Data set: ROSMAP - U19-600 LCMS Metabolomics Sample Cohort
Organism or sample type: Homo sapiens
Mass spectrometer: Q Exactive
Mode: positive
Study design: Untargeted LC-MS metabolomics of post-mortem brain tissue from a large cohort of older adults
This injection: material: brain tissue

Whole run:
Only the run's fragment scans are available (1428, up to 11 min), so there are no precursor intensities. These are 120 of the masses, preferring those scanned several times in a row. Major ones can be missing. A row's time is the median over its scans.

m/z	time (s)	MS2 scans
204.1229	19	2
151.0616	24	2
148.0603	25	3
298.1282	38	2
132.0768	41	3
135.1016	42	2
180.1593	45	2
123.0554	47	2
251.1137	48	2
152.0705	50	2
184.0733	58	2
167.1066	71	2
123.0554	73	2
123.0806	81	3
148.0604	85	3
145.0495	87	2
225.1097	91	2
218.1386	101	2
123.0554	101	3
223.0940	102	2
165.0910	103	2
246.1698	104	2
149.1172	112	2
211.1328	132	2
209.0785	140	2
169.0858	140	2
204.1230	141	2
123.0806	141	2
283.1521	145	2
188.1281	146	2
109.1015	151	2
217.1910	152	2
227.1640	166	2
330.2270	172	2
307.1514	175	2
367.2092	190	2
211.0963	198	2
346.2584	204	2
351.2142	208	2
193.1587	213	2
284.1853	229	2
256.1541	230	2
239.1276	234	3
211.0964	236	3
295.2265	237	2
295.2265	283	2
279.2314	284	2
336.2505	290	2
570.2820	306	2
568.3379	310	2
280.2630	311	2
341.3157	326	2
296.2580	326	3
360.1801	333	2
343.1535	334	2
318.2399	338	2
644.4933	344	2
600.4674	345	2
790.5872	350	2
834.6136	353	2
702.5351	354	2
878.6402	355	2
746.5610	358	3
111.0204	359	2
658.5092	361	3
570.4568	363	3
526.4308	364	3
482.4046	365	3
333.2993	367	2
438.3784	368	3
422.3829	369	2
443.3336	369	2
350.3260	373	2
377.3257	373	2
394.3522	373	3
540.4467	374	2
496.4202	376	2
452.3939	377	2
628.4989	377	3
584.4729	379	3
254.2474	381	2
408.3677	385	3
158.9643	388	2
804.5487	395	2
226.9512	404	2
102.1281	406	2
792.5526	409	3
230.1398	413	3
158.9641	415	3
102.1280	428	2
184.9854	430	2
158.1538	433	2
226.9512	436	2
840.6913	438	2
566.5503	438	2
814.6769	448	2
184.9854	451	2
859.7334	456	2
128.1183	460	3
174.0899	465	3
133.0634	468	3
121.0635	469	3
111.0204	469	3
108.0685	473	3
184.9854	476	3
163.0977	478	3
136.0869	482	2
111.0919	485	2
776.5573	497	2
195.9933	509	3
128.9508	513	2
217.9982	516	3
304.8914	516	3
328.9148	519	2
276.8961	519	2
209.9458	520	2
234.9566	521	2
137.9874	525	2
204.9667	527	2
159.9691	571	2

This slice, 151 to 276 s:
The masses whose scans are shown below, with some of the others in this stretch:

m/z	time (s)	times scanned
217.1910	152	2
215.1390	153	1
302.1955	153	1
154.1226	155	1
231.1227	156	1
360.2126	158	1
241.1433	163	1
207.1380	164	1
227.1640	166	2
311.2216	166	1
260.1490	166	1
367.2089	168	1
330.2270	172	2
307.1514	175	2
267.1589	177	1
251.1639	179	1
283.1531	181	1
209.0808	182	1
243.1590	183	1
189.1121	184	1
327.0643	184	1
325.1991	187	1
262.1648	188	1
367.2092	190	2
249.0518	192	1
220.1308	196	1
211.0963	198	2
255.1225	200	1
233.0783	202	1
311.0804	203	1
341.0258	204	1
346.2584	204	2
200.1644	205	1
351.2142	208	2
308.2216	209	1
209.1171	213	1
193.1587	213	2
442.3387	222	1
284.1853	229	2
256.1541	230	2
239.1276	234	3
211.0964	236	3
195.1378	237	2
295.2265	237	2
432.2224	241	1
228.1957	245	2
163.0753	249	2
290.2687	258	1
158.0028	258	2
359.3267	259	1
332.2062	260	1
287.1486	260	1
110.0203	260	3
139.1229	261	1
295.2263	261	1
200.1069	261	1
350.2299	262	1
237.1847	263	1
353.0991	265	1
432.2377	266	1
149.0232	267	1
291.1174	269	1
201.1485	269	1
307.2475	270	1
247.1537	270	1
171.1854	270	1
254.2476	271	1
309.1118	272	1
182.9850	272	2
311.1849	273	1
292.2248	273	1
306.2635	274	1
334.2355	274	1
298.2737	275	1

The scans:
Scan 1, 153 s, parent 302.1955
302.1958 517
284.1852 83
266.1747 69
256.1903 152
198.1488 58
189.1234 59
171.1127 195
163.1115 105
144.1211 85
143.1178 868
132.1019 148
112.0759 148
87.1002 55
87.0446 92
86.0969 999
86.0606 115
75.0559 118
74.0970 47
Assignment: Tentative composition C15H28NO5+. This scan alone may not settle the call. Confidence 0.72.
Peaks:
  302.1958 C15H28NO5+ (precursor)
  266.1747 C15H24NO3+ (loss of 2 H2O)
  256.1903 C14H26NO3+ (loss of CH2O2)
  198.1488 C11H20NO2+
  163.1115 C11H15O+
  132.1019 C6H14NO2+
  112.0759 C6H10NO+
  87.0446 C4H7O2+
  86.0969 C5H12N+
  86.0606 C4H8NO+
  74.0970 C4H12N+

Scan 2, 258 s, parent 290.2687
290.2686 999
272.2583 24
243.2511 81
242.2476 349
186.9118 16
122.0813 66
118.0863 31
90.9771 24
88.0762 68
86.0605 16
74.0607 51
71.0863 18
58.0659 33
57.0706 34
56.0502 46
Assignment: C16H36NO3+; most likely C16H35NO3 as [M+H]+. No structure assigned. Confidence 0.89. Class: Organonitrogen compounds.
Structure candidates for C16H35NO3 [M+H]+, most likely first:
  N,N-bis(2-hydroxyethyl)dodecan-1-amine oxide, CCCCCCCCCCCC[N+]([O-])(CCO)CCO, p=0.49
  something else, p=0.51
Peaks:
  290.2686 C16H36NO3+ (precursor)
  272.2583 C16H34NO2+ (loss of H2O)
  242.2476 C15H32NO+ (loss of CH4O2)
  122.0813 C4H12NO3+
  118.0863 C5H12NO2+
  88.0762 C4H10NO+
  86.0605 C4H8NO+
  74.0607 C3H8NO+
  71.0863 C5H11+
  58.0659 C3H8N+
  57.0706 C4H9+
  56.0502 C3H6N+

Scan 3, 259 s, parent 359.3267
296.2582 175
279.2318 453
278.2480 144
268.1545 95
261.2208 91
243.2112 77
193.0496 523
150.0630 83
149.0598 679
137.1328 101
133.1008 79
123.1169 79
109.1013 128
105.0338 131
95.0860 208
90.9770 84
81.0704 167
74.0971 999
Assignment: Tentative composition C20H43N2O3+. Another ion of the same compound would help confirm this. Confidence 0.51.
Peaks:
  296.2582 C18H34NO2+
  278.2480 C18H32NO+
  137.1328 C10H17+
  133.1008 C10H13+
  123.1169 C9H15+
  109.1013 C8H13+
  105.0338 C7H5O+
  95.0860 C7H11+
  81.0704 C6H9+
  74.0971 C4H12N+

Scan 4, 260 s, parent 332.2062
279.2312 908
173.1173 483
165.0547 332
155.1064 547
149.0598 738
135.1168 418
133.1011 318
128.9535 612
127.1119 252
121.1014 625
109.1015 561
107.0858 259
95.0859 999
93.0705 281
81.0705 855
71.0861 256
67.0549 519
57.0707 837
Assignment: Tentative composition C16H30NO6+. This spectrum alone may not be enough to confirm it. Confidence 0.63.
Peaks:
  173.1173 C9H17O3+
  165.0547 C9H9O3+
  155.1064 C9H15O2+
  149.0598 C9H9O2+
  135.1168 C10H15+
  133.1011 C10H13+
  127.1119 C8H15O+
  121.1014 C9H13+
  109.1015 C8H13+
  107.0858 C8H11+
  95.0859 C7H11+
  93.0705 C7H9+
  81.0705 C6H9+
  71.0861 C5H11+
  67.0549 C5H7+
  57.0707 C4H9+

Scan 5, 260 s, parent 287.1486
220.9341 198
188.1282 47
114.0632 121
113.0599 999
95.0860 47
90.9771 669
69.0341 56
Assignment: Likely C=C(C)C(=O)OCCOCCOCCOC(=O)C(=C)C (C14H22O6, [M+H]+). Confidence 0.71.
Structure candidates for C14H22O6 [M+H]+, most likely first:
  C=C(C)C(=O)OCCOCCOCCOC(=O)C(=C)C, p=0.71
  something else, p=0.29
Peaks:
  113.0599 C6H9O2+ (*CCOC(=O)C(=C)C)
  95.0860 C7H11+
  69.0341 C4H5O+ (*C(=O)C(=C)C)

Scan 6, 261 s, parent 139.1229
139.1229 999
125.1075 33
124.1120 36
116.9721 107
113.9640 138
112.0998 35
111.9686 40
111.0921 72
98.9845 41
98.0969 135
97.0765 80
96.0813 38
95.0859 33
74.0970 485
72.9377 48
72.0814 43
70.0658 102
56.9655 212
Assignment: Tentative composition C8H15N2+. This spectrum alone may not be enough to confirm it. Confidence 0.73.
Peaks:
  139.1229 C8H15N2+ (precursor)
  125.1075 C7H13N2+ (loss of CH2)
  111.0921 C6H11N2+ (loss of C2H4)
  98.0969 C6H12N+ (loss of C2H3N)
  97.0765 C5H9N2+ (loss of C3H6)
  96.0813 C6H10N+ (loss of C2H5N)
  95.0859 C7H11+ (loss of CH4N2)
  74.0970 C4H12N+ (loss of C4H3N)
  72.0814 C4H10N+ (loss of C4H5N)
  70.0658 C4H8N+ (loss of C4H7N)

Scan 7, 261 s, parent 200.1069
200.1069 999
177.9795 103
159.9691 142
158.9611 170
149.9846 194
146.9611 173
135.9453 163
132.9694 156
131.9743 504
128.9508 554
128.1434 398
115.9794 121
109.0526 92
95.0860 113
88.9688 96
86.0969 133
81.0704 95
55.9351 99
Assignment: Tentative composition C13H14NO+. This spectrum alone may not be enough to confirm it. Much of the strong signal is not assigned to this ion.

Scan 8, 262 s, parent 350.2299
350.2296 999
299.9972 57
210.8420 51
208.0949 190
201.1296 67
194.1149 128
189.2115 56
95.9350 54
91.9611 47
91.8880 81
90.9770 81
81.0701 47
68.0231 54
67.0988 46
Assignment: Tentative composition C18H33NNaO4+.

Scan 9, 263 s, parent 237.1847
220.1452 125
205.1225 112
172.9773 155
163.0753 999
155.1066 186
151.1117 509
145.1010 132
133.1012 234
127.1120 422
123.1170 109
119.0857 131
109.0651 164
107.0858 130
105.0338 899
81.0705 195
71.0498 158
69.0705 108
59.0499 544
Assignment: C15H25O2+; most likely C15H24O2 as [M+H]+. No structure assigned. Confidence 0.93.
Peaks:
  155.1066 C9H15O2+ (loss of C6H10)
  151.1117 C10H15O+ (loss of C5H10O)
  133.1012 C10H13+
  127.1120 C8H15O+
  123.1170 C9H15+
  119.0857 C9H11+
  109.0651 C7H9O+
  107.0858 C8H11+
  105.0338 C7H5O+
  81.0705 C6H9+
  71.0498 C4H7O+
  69.0705 C5H9+
  59.0499 C3H7O+

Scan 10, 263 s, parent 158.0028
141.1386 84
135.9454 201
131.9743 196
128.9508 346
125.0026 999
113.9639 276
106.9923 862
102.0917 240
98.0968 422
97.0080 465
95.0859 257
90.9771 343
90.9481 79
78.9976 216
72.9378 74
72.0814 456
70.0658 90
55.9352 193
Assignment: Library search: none. No confident formula.

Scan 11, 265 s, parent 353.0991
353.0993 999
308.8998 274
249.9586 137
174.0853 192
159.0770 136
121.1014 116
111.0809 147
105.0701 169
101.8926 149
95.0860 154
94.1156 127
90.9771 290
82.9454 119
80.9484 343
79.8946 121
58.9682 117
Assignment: Tentative composition C18H18NaO6+. Another ion of the same compound would help confirm this.

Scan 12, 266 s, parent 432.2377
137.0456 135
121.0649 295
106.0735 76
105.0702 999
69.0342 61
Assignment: Tentative composition C24H34NO6+. Confidence 0.85.
Peaks:
  137.0456 C4H9O5+
  121.0649 C8H9O+
  105.0702 C8H9+
  69.0342 C4H5O+

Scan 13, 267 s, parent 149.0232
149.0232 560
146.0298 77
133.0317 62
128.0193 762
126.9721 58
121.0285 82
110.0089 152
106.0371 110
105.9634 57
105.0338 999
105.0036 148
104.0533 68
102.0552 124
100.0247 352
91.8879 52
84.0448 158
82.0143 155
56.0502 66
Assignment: Ion formula C8H5O3+; adduct and structure open.

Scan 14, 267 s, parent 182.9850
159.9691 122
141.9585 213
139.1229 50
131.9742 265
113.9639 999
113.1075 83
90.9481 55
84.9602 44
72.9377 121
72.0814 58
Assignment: Reads as inorganic or metal-containing ion. Confidence 0.80.

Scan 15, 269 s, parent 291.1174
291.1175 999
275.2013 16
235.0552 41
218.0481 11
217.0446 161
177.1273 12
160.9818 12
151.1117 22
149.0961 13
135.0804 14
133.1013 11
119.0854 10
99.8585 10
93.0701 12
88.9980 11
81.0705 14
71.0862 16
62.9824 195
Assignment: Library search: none. No confident formula. Neutral losses: C4H8 to 235.0552. Small ions: 151.1117 C10H15O+, 149.0961 C10H13O+, 135.0804 C9H11O+, 133.1013 C10H13+, 119.0854 C9H11+, 93.0701 C7H9+, 71.0862 C5H11+.

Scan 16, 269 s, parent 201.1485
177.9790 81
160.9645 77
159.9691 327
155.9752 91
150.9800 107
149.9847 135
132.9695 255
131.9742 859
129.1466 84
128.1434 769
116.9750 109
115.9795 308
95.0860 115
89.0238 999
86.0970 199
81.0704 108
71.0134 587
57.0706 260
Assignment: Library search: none. No confident formula. Small ions: 128.1434 C8H18N+, 95.0860 C7H11+, 89.0238 C3H5O3+, 81.0704 C6H9+.

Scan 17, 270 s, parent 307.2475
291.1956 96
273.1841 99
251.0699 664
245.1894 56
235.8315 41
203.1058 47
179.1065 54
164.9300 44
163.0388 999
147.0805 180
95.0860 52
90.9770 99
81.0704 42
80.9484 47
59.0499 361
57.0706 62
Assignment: Ion formula C16H35O5+; adduct and structure open. This scan alone may not settle the call.

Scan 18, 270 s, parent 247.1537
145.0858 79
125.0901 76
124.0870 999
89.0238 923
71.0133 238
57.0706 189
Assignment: Ion formula C12H23O5+; adduct and structure open. Confidence 0.99.
Peaks:
  145.0858 C7H13O3+
  89.0238 C3H5O3+
  71.0133 C3H3O2+
  57.0706 C4H9+

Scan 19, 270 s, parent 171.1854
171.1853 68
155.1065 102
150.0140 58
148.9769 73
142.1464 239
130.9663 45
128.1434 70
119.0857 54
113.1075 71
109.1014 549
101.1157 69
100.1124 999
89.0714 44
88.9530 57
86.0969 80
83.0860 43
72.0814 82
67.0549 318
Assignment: C10H23N2+; most likely C10H22N2 as [M+H]+. No structure assigned. Confidence 0.87.
Peaks:
  171.1853 C10H23N2+ (precursor)
  128.1434 C8H18N+ (loss of C2H5N)
  113.1075 C6H13N2+ (loss of C4H10)
  100.1124 C6H14N+ (loss of C4H9N)
  86.0969 C5H12N+ (loss of C5H11N)
  83.0860 C6H11+ (loss of C4H12N2)
  72.0814 C4H10N+ (loss of C6H13N)
  67.0549 C5H7+

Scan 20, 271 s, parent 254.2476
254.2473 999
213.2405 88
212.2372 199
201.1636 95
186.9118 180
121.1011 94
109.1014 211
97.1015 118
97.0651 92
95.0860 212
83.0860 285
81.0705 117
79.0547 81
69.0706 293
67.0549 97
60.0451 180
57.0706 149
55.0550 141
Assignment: C16H32NO+; most likely C16H31NO as [M+H]+. No structure assigned. Confidence 0.77.
Structure candidates for C16H31NO [M+H]+, most likely first:
  N-[(E)-tetradec-2-enyl]acetamide, CCCCCCCCCCCC=CCNC(C)=O, p=0.10
  something else, p=0.90
Peaks:
  254.2473 C16H32NO+ (precursor)
  212.2372 C14H30N+ (loss of C2H2O)
  121.1011 C9H13+
  109.1014 C8H13+
  97.1015 C7H13+
  97.0651 C6H9O+
  95.0860 C7H11+
  83.0860 C6H11+
  81.0705 C6H9+
  79.0547 C6H7+
  69.0706 C5H9+
  67.0549 C5H7+
  60.0451 C2H6NO+
  57.0706 C4H9+
  55.0550 C4H7+

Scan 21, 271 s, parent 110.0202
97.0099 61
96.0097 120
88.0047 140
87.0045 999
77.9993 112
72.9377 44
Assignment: Reads as inorganic or metal-containing ion. This scan alone may not settle the call. Confidence 0.89.

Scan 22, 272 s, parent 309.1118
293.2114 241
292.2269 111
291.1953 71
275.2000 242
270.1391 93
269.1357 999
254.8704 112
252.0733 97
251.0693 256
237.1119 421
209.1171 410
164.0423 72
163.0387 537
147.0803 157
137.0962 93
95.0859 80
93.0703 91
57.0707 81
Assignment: C19H17O4+; most likely C19H16O4 as [M+H]+. No structure assigned. Much of the strong signal is not assigned to this ion.

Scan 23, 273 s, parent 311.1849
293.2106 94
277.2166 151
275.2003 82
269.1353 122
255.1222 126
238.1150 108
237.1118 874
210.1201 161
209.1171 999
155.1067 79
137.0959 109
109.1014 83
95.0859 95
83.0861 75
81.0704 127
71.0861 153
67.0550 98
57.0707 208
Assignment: C17H27O5+; most likely C17H26O5 as [M+H]+. No structure assigned. Confidence 0.82.
Peaks:
  255.1222 C13H19O5+ (loss of C4H8)
  237.1118 C13H17O4+ (loss of C4H10O)
  209.1171 C12H17O3+
  155.1067 C9H15O2+
  137.0959 C9H13O+
  109.1014 C8H13+
  95.0859 C7H11+
  83.0861 C6H11+
  81.0704 C6H9+
  71.0861 C5H11+
  67.0550 C5H7+
  57.0707 C4H9+

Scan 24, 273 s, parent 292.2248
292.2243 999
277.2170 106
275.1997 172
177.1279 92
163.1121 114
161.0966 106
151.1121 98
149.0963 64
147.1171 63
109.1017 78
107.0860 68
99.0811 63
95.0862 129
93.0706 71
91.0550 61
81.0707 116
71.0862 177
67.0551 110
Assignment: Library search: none. No confident formula. Neutral losses: NH3 to 275.1997. Small ions: 109.1017 C8H13+, 99.0811 C6H11O+.

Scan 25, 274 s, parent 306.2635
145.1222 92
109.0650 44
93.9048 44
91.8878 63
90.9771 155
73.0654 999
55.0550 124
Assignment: Tentative composition C16H36NO4+. Confidence 0.66.
Structure candidates for C16H32O4 [M+NH4]+, most likely first:
  1,6,11,16-tetraoxacycloicosane, C1CCOCCCCOCCCCOCCCCOC1, p=0.18
  something else, p=0.82
Peaks:
  145.1222 C8H17O2+
  109.0650 C7H9O+
  73.0654 C4H9O+
  55.0550 C4H7+

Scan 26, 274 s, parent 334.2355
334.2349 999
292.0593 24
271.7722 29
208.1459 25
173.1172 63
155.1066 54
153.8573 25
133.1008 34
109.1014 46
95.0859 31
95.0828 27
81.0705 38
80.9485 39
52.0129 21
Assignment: Tentative composition C18H33NNaO3+. This scan alone may not settle the call. Confidence 0.72.
Peaks:
  334.2349 C18H33NNaO3+ (precursor)
  208.1459 C13H20O2+•
  173.1172 C9H17O3+
  155.1066 C9H15O2+
  133.1008 C10H13+
  109.1014 C8H13+
  95.0859 C7H11+
  81.0705 C6H9+

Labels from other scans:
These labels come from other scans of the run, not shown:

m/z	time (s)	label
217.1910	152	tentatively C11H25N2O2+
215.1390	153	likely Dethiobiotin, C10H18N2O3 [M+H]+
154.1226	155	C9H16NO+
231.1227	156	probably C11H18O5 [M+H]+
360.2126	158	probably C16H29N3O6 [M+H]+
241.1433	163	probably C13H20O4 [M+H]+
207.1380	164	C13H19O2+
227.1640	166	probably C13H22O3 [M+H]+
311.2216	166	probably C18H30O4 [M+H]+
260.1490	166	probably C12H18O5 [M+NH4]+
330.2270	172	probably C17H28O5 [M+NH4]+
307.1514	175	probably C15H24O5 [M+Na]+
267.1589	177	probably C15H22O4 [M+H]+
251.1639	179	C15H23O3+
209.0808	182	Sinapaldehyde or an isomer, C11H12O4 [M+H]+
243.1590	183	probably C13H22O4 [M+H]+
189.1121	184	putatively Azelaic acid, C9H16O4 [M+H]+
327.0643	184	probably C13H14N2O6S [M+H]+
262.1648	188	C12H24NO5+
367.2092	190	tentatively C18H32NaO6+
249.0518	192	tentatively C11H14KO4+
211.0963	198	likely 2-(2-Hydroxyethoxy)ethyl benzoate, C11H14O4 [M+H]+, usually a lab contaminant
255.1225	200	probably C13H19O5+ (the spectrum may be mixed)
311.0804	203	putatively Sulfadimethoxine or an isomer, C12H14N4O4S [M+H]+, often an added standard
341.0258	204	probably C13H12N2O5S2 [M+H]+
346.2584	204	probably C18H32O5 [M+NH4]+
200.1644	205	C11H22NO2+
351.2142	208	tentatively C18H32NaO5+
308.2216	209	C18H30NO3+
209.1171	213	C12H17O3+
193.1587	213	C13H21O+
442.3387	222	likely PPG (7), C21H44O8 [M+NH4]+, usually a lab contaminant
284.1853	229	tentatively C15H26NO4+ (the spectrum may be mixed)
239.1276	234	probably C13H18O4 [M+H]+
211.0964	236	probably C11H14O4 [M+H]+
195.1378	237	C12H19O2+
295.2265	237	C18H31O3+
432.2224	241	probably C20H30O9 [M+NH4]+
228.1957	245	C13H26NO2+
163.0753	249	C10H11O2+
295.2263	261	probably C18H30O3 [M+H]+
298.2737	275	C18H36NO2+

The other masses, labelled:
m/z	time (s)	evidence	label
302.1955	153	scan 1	tentatively C15H28NO5+
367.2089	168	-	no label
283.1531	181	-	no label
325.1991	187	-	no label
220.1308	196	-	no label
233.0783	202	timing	probably [M+Na]+ of the molecule that gives 211.0963 (likely 2-(2-Hydroxyethoxy)ethyl benzoate), usually a lab contaminant
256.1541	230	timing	probably [M+NH4]+ of the molecule that gives 239.1276 (C13H18O4)
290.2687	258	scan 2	probably C16H35NO3 [M+H]+
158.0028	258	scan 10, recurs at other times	no label (perhaps background, or a peak's tail)
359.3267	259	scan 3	tentatively C20H43N2O3+
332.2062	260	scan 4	tentatively C16H30NO6+
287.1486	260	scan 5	likely C=C(C)C(=O)OCCOCCOCCOC(=O)C(=C)C, C14H22O6 [M+H]+, usually a lab contaminant
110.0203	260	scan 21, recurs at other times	probably an inorganic or metal-containing ion (perhaps background, or a peak's tail)
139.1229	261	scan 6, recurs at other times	tentatively C8H15N2+ (perhaps background, or a peak's tail)
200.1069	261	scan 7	tentatively C13H14NO+ (the spectrum may be mixed)
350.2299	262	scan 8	tentatively C18H33NNaO4+
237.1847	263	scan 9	probably C15H24O2 [M+H]+
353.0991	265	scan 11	tentatively C18H18NaO6+
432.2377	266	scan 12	tentatively C24H34NO6+
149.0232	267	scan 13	probably C8H5O3+
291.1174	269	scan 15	no label
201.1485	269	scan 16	no label
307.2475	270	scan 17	probably C16H35O5+
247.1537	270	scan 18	C12H23O5+
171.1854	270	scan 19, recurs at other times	probably C10H22N2 [M+H]+ (perhaps background, or a peak's tail)
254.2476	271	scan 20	probably C16H31NO [M+H]+
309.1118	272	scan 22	probably C19H16O4 [M+H]+ (the spectrum may be mixed)
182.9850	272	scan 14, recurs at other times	probably an inorganic or metal-containing ion (perhaps background, or a peak's tail)
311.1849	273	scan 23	probably C17H26O5 [M+H]+
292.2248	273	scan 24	no label
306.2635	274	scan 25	tentatively C16H36NO4+
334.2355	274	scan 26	tentatively C18H33NNaO3+

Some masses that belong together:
- At 198 s, 2 masses probably come from one molecule, likely 2-(2-Hydroxyethoxy)ethyl benzoate (C11H14O4), usually a lab contaminant: 211.0963 [M+H]+ and 233.0783 [M+Na]+.
- At 234 s, 2 masses probably come from one molecule, C13H18O4: 239.1276 [M+H]+ and 256.1541 [M+NH4]+.